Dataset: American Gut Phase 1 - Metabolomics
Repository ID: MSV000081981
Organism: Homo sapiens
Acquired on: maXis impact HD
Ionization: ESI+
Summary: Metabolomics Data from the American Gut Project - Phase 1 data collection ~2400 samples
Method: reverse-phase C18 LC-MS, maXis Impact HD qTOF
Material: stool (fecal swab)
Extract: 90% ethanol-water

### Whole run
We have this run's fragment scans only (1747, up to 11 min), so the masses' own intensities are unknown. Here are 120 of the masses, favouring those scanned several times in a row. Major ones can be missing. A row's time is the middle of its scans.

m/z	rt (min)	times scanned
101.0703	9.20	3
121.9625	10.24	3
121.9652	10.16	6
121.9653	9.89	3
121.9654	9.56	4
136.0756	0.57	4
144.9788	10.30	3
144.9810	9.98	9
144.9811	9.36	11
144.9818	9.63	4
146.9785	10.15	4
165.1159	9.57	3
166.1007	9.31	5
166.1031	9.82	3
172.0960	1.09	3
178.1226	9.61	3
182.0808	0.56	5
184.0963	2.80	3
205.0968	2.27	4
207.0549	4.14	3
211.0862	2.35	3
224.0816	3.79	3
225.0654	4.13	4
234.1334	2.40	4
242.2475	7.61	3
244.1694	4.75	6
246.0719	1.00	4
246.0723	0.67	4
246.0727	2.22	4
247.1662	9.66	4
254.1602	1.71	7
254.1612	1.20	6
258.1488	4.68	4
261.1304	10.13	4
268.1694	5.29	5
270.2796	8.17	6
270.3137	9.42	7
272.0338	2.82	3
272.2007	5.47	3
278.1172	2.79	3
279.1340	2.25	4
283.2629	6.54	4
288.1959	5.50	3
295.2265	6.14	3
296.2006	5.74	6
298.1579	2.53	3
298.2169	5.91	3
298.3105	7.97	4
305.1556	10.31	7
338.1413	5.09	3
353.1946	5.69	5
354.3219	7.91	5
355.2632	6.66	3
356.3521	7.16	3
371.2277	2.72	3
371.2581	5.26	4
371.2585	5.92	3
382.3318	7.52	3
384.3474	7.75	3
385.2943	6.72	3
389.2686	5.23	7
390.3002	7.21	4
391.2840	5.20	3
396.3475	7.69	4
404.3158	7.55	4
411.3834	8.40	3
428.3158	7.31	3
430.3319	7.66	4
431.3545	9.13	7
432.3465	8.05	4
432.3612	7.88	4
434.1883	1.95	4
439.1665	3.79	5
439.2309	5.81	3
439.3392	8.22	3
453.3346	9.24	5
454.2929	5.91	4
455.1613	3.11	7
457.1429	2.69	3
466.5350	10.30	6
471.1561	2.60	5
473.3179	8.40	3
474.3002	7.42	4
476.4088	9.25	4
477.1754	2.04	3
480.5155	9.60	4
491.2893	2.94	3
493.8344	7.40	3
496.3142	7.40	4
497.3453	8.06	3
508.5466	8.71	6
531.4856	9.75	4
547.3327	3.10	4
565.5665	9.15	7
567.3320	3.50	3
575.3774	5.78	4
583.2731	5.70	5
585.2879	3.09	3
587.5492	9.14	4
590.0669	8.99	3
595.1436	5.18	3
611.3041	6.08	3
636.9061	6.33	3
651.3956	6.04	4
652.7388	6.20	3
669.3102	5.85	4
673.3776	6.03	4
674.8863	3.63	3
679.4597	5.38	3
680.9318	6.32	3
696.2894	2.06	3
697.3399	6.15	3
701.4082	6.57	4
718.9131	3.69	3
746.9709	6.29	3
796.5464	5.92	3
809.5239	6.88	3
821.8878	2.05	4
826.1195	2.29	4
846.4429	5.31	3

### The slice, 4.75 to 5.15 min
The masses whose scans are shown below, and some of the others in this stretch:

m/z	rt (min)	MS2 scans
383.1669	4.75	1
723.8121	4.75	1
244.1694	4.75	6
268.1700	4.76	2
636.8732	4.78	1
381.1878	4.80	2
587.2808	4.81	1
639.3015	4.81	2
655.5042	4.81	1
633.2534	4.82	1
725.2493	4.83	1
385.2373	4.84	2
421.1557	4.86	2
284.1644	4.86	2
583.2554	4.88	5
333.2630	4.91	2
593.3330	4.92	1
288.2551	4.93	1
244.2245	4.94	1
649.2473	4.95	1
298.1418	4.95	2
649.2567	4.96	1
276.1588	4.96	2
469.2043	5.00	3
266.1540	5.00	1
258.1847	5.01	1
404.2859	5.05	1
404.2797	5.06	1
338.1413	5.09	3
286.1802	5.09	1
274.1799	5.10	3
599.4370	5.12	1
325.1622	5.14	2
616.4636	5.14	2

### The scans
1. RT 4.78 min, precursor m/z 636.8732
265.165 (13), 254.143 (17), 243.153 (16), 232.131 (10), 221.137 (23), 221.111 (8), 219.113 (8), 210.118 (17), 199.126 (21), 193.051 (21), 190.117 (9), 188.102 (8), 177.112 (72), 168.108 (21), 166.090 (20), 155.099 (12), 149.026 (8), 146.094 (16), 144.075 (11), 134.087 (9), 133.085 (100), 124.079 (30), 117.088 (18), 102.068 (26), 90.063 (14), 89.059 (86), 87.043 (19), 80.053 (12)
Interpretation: Fragments with one fitting formula: 89.059 C4H9O2+, 87.043 C4H7O2+. Often a marker: 89.059 (polyethylene glycol unit); isomers are possible.

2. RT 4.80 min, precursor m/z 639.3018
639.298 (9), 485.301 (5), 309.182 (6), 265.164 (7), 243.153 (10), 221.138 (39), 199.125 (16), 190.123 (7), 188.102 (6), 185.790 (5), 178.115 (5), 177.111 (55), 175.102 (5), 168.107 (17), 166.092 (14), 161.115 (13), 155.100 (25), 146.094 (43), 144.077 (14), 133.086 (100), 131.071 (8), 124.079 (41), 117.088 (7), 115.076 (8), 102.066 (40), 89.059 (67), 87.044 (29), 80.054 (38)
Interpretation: Fragments with one fitting formula: 115.076 C6H11O2+, 89.059 C4H9O2+, 87.044 C4H7O2+. Often a marker: 89.059 (polyethylene glycol unit); isomers are possible.

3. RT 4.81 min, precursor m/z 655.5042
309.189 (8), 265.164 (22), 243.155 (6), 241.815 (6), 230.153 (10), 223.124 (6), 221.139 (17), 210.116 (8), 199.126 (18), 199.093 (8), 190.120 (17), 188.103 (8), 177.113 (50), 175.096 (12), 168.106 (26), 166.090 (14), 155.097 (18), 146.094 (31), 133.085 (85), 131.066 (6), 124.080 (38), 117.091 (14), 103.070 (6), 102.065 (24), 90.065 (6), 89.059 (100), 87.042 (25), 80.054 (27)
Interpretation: Fragments with one fitting formula: 117.091 C6H13O2+, 102.065 C3H8N3O+, 89.059 C4H9O2+. Often a marker: 89.059 (polyethylene glycol unit); isomers are possible.

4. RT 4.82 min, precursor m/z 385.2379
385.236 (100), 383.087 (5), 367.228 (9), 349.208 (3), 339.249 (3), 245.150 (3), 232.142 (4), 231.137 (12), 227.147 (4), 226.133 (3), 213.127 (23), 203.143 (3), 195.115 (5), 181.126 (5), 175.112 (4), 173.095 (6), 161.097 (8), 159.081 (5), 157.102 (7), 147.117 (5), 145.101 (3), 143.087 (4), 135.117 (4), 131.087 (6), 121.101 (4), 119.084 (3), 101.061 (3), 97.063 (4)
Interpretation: Ion formula probably C24H33O4+. Confidence 0.85.
Peak formulas, by exact mass: 121.101: C9H13+; 145.101: C11H13+; 147.117: C11H15+; 159.081: C11H11O+; 161.097: C11H13O+; 173.095: C12H13O+; 175.112: C12H15O+; 195.115: C15H15+; 203.143: C14H19O+; 213.127: C15H17O+; 226.133: C16H18O+•; 231.137: C15H19O2+; 367.228: C24H31O3+ (loss of H2O); 385.236: precursor
Structure candidates for C24H32O4 [M+H]+, most likely first: Resibufogenin, CC12CCC(O)CC1CCC1C2CCC2(C)C(c3ccc(=O)oc3)CC3OC312, p=36%; Bisacremine D, Cc1ccc(C=CC2(C)CCC(C)(C=CC3=CC(O)C(C)(O)CC3O)O2)cc1, p=9%; none of these, p=55%

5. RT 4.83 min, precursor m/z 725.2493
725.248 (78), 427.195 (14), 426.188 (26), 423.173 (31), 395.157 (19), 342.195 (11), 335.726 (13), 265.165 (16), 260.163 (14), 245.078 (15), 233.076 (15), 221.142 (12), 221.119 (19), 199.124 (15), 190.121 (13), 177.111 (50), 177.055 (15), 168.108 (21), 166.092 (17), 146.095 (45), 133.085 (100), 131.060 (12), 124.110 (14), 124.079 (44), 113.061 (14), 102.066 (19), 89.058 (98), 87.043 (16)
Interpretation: Fragments with one fitting formula: 131.060 C8H7N2+. Formula candidates: C25H42N8O15P+ 0.18.

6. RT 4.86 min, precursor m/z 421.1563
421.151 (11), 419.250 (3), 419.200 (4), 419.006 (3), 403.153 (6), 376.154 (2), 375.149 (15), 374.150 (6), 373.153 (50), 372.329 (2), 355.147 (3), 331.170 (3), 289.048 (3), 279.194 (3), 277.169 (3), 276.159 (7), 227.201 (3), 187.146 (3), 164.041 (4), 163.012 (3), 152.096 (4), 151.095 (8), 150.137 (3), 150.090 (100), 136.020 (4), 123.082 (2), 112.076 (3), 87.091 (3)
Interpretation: Losses from the precursor: CH2O2 to 375.149, CH4S to 373.153.

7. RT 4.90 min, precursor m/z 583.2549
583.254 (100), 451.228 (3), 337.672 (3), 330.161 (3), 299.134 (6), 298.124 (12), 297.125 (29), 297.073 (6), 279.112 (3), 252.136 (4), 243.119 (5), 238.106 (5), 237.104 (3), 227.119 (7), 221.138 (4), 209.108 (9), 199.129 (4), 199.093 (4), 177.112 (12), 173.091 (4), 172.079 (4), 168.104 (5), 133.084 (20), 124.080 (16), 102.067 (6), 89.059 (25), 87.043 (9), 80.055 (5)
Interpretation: Ion formula probably C33H35N4O6+. A better scan would help confirm this. Confidence 0.78.
Peak formulas, by exact mass: 173.091: C7H13N2O3+; 199.093: C5H15N2O6+; 209.108: C14H13N2+; 238.106: C12H16NO4+; 279.112: C17H15N2O2+; 297.073: C15H11N3O4+•; 298.124: C12H18N4O5+•; 299.134: C12H19N4O5+; 451.228: C31H31O3+; 583.254: precursor

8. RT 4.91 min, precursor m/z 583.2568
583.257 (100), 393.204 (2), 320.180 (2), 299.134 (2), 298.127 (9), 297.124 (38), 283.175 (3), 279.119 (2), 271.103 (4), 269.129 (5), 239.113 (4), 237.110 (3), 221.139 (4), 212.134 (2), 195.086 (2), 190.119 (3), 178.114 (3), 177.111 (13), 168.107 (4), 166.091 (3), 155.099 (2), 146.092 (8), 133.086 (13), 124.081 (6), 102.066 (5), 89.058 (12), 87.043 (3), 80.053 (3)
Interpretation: Ion formula probably C33H35N4O6+. Confidence 0.66.
Peak formulas, by exact mass: 87.043: C4H7O2+; 102.066: C3H8N3O+; 146.092: C5H12N3O2+; 195.086: C7H15O6+; 239.113: C10H15N4O3+; 269.129: C16H17N2O2+; 271.103: C10H15N4O5+; 283.175: C13H23N4O3+; 297.124: C17H17N2O3+; 299.134: C12H19N4O5+; 583.257: precursor

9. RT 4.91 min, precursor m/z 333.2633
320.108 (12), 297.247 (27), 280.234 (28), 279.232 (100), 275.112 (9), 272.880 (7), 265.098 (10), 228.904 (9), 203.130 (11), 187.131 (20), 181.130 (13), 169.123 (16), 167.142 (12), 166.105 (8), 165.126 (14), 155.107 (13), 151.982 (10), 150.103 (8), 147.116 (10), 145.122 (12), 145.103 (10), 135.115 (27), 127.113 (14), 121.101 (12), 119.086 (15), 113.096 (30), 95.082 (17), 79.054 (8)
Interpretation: Ion C18H37O5+, likely [M+H]+ of C18H36O5; structure open. Confidence 0.77. Class: Fatty Acyls.
Peak formulas, by exact mass: 79.054: C6H7+; 113.096: C7H13O+; 119.086: C9H11+; 121.101: C9H13+; 135.115: C10H15+; 145.122: C8H17O2+; 147.116: C11H15+; 155.107: C9H15O2+; 165.126: C11H17O+; 167.142: C11H19O+; 169.123: C10H17O2+; 187.131: C10H19O3+; 279.232: C18H31O2+ (loss of 3 H2O)
Structure candidates for C18H36O5 [M+H]+, most likely first: Isophloionolic acid, O=C(O)CCCCCCCC(O)C(O)CCCCCCCCO, p=5%; 9,10,13-trihydroxystearic acid, CCCCCC(O)CCC(O)C(O)CCCCCCCC(=O)O, p=4%; 9,10,12-trihydroxyoctadecanoic acid, CCCCCCC(O)CC(O)C(O)CCCCCCCC(=O)O, p=3%; none of these, p=88%

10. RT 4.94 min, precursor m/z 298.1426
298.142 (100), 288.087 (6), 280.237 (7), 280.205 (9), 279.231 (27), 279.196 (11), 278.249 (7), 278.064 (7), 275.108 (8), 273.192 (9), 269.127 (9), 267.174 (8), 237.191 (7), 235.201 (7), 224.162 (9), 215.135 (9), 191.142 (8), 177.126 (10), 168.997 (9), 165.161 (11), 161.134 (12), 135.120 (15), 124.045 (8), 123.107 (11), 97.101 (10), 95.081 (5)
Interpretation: The ion is C16H21NNaO3+. This ion alone may not settle the call.

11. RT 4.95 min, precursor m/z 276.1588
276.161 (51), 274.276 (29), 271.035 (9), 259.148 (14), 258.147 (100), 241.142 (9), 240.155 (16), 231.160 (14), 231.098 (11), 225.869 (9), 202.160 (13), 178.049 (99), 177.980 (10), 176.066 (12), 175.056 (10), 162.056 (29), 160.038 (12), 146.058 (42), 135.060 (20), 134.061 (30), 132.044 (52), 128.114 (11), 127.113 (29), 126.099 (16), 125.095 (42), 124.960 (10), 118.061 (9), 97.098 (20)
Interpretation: Losses from the precursor: H2O to 258.147. Formula candidates: C16H22NO3+ 0.94. The first would be C16H21NO3 as [M+H]+. Under C16H22NO3+: fragment formulas: 258.147 C16H20NO2+, 202.160 C14H20N+, 178.049 C9H8NO3+, 160.038 C9H6NO2+, 134.061 C8H8NO+, 132.044 C8H6NO+.

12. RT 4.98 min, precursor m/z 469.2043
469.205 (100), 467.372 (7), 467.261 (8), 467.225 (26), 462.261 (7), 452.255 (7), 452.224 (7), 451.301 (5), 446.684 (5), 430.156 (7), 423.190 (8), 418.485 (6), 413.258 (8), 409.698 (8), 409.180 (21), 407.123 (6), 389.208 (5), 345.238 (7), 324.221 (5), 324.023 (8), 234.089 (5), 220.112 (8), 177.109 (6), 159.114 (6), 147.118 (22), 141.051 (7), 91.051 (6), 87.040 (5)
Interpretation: Ion formula probably C21H34NaO10+. A better scan would help confirm this.

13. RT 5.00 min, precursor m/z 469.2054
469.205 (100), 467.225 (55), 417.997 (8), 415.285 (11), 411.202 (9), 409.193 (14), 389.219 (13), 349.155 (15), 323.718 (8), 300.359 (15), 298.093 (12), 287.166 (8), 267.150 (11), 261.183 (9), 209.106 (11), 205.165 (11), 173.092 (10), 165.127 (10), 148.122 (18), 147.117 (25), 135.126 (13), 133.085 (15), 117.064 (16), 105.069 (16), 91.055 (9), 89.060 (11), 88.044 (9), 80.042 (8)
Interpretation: Ion formula probably C21H34NaO10+. A better scan would help confirm this.

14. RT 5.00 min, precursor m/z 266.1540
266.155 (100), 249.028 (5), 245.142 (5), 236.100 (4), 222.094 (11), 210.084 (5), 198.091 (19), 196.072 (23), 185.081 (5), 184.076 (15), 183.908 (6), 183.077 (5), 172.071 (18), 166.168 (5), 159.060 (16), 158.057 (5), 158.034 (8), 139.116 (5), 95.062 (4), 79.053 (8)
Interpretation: Losses from the precursor: C5H8 to 198.091.

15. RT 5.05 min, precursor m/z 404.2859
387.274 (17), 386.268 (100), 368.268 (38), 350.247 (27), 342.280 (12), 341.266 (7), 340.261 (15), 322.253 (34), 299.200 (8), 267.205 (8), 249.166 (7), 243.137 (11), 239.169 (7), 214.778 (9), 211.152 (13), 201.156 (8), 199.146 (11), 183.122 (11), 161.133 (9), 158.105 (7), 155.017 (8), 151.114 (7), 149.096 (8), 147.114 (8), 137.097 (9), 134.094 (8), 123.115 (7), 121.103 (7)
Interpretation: Fragments with one fitting formula: 149.096 C10H13O+, 137.097 C9H13O+.

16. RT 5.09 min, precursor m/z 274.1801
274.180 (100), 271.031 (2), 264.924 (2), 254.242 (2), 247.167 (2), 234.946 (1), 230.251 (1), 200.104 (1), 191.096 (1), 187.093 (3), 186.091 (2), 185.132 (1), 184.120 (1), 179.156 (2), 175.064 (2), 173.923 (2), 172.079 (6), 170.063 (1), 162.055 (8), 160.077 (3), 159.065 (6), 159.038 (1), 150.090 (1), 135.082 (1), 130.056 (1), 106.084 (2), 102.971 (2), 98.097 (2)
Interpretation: Ion C17H24NO2+, likely [M+H]+ of C17H23NO2; structure open.

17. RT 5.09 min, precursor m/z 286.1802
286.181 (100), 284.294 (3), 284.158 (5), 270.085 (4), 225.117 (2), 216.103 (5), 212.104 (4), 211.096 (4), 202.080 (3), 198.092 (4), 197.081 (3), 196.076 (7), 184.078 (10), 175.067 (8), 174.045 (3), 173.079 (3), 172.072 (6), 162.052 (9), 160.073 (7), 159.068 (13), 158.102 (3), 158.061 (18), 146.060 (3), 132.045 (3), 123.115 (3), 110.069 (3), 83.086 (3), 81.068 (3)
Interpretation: Ion C18H24NO2+, likely [M+H]+ of C18H23NO2; structure open.

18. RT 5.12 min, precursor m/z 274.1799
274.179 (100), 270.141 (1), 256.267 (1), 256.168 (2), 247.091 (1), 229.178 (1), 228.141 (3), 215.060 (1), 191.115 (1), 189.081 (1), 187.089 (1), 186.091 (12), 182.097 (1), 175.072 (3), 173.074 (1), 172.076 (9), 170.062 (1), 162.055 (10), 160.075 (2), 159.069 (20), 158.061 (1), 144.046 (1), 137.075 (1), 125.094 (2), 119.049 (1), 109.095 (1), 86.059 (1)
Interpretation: Ion C17H24NO2+, likely [M+H]+ of C17H23NO2; structure open. A better scan would help confirm this. Confidence 0.85.
Peak formulas, by exact mass: 86.059: C4H8NO+; 119.049: C8H7O+; 160.075: C10H10NO+; 162.055: C9H8NO2+; 172.076: C11H10NO+; 186.091: C12H12NO+ (loss of C5H12O); 256.168: C17H22NO+ (loss of H2O); 274.179: precursor
Structure candidates for C17H23NO2 [M+H]+, most likely first: 2-(8-hydroxyoctyl)-1H-quinolin-4-one, O=c1cc(CCCCCCCCO)[nH]c2ccccc12, p=18%; 2-heptyl-1-methoxy-4(1H)-quinolinone, CCCCCCCc1cc(=O)c2ccccc2n1OC, p=8%; 2-n-octyl-4-hydroxyquinoline N-oxide, CCCCCCCCc1cc(O)c2ccccc2[n+]1[O-], p=3%; none of these, p=71%

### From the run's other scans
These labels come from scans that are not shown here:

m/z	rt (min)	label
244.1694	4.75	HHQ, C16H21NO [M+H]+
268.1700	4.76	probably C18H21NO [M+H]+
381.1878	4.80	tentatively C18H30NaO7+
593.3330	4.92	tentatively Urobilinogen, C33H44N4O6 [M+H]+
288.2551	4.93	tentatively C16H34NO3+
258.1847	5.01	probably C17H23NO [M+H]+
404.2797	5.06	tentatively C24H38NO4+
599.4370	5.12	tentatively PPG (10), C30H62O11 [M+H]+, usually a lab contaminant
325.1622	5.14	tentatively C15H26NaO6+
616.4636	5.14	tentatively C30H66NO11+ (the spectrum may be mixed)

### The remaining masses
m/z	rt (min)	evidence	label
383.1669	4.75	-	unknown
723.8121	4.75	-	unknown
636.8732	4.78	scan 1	unknown
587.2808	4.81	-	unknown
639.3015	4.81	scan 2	unknown
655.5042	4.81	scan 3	unknown
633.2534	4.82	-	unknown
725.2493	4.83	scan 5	unknown
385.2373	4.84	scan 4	tentatively C24H33O4+
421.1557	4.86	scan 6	unknown
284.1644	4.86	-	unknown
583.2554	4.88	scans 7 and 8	tentatively C33H35N4O6+
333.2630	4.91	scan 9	probably C18H36O5 [M+H]+
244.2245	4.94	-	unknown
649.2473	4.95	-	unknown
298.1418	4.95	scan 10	probably C16H21NNaO3+
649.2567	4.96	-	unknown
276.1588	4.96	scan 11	unknown
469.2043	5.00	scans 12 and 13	tentatively C21H34NaO10+
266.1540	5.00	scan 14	unknown
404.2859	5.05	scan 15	unknown
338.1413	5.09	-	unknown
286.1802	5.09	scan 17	probably C18H23NO2 [M+H]+
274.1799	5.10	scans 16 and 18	probably C17H23NO2 [M+H]+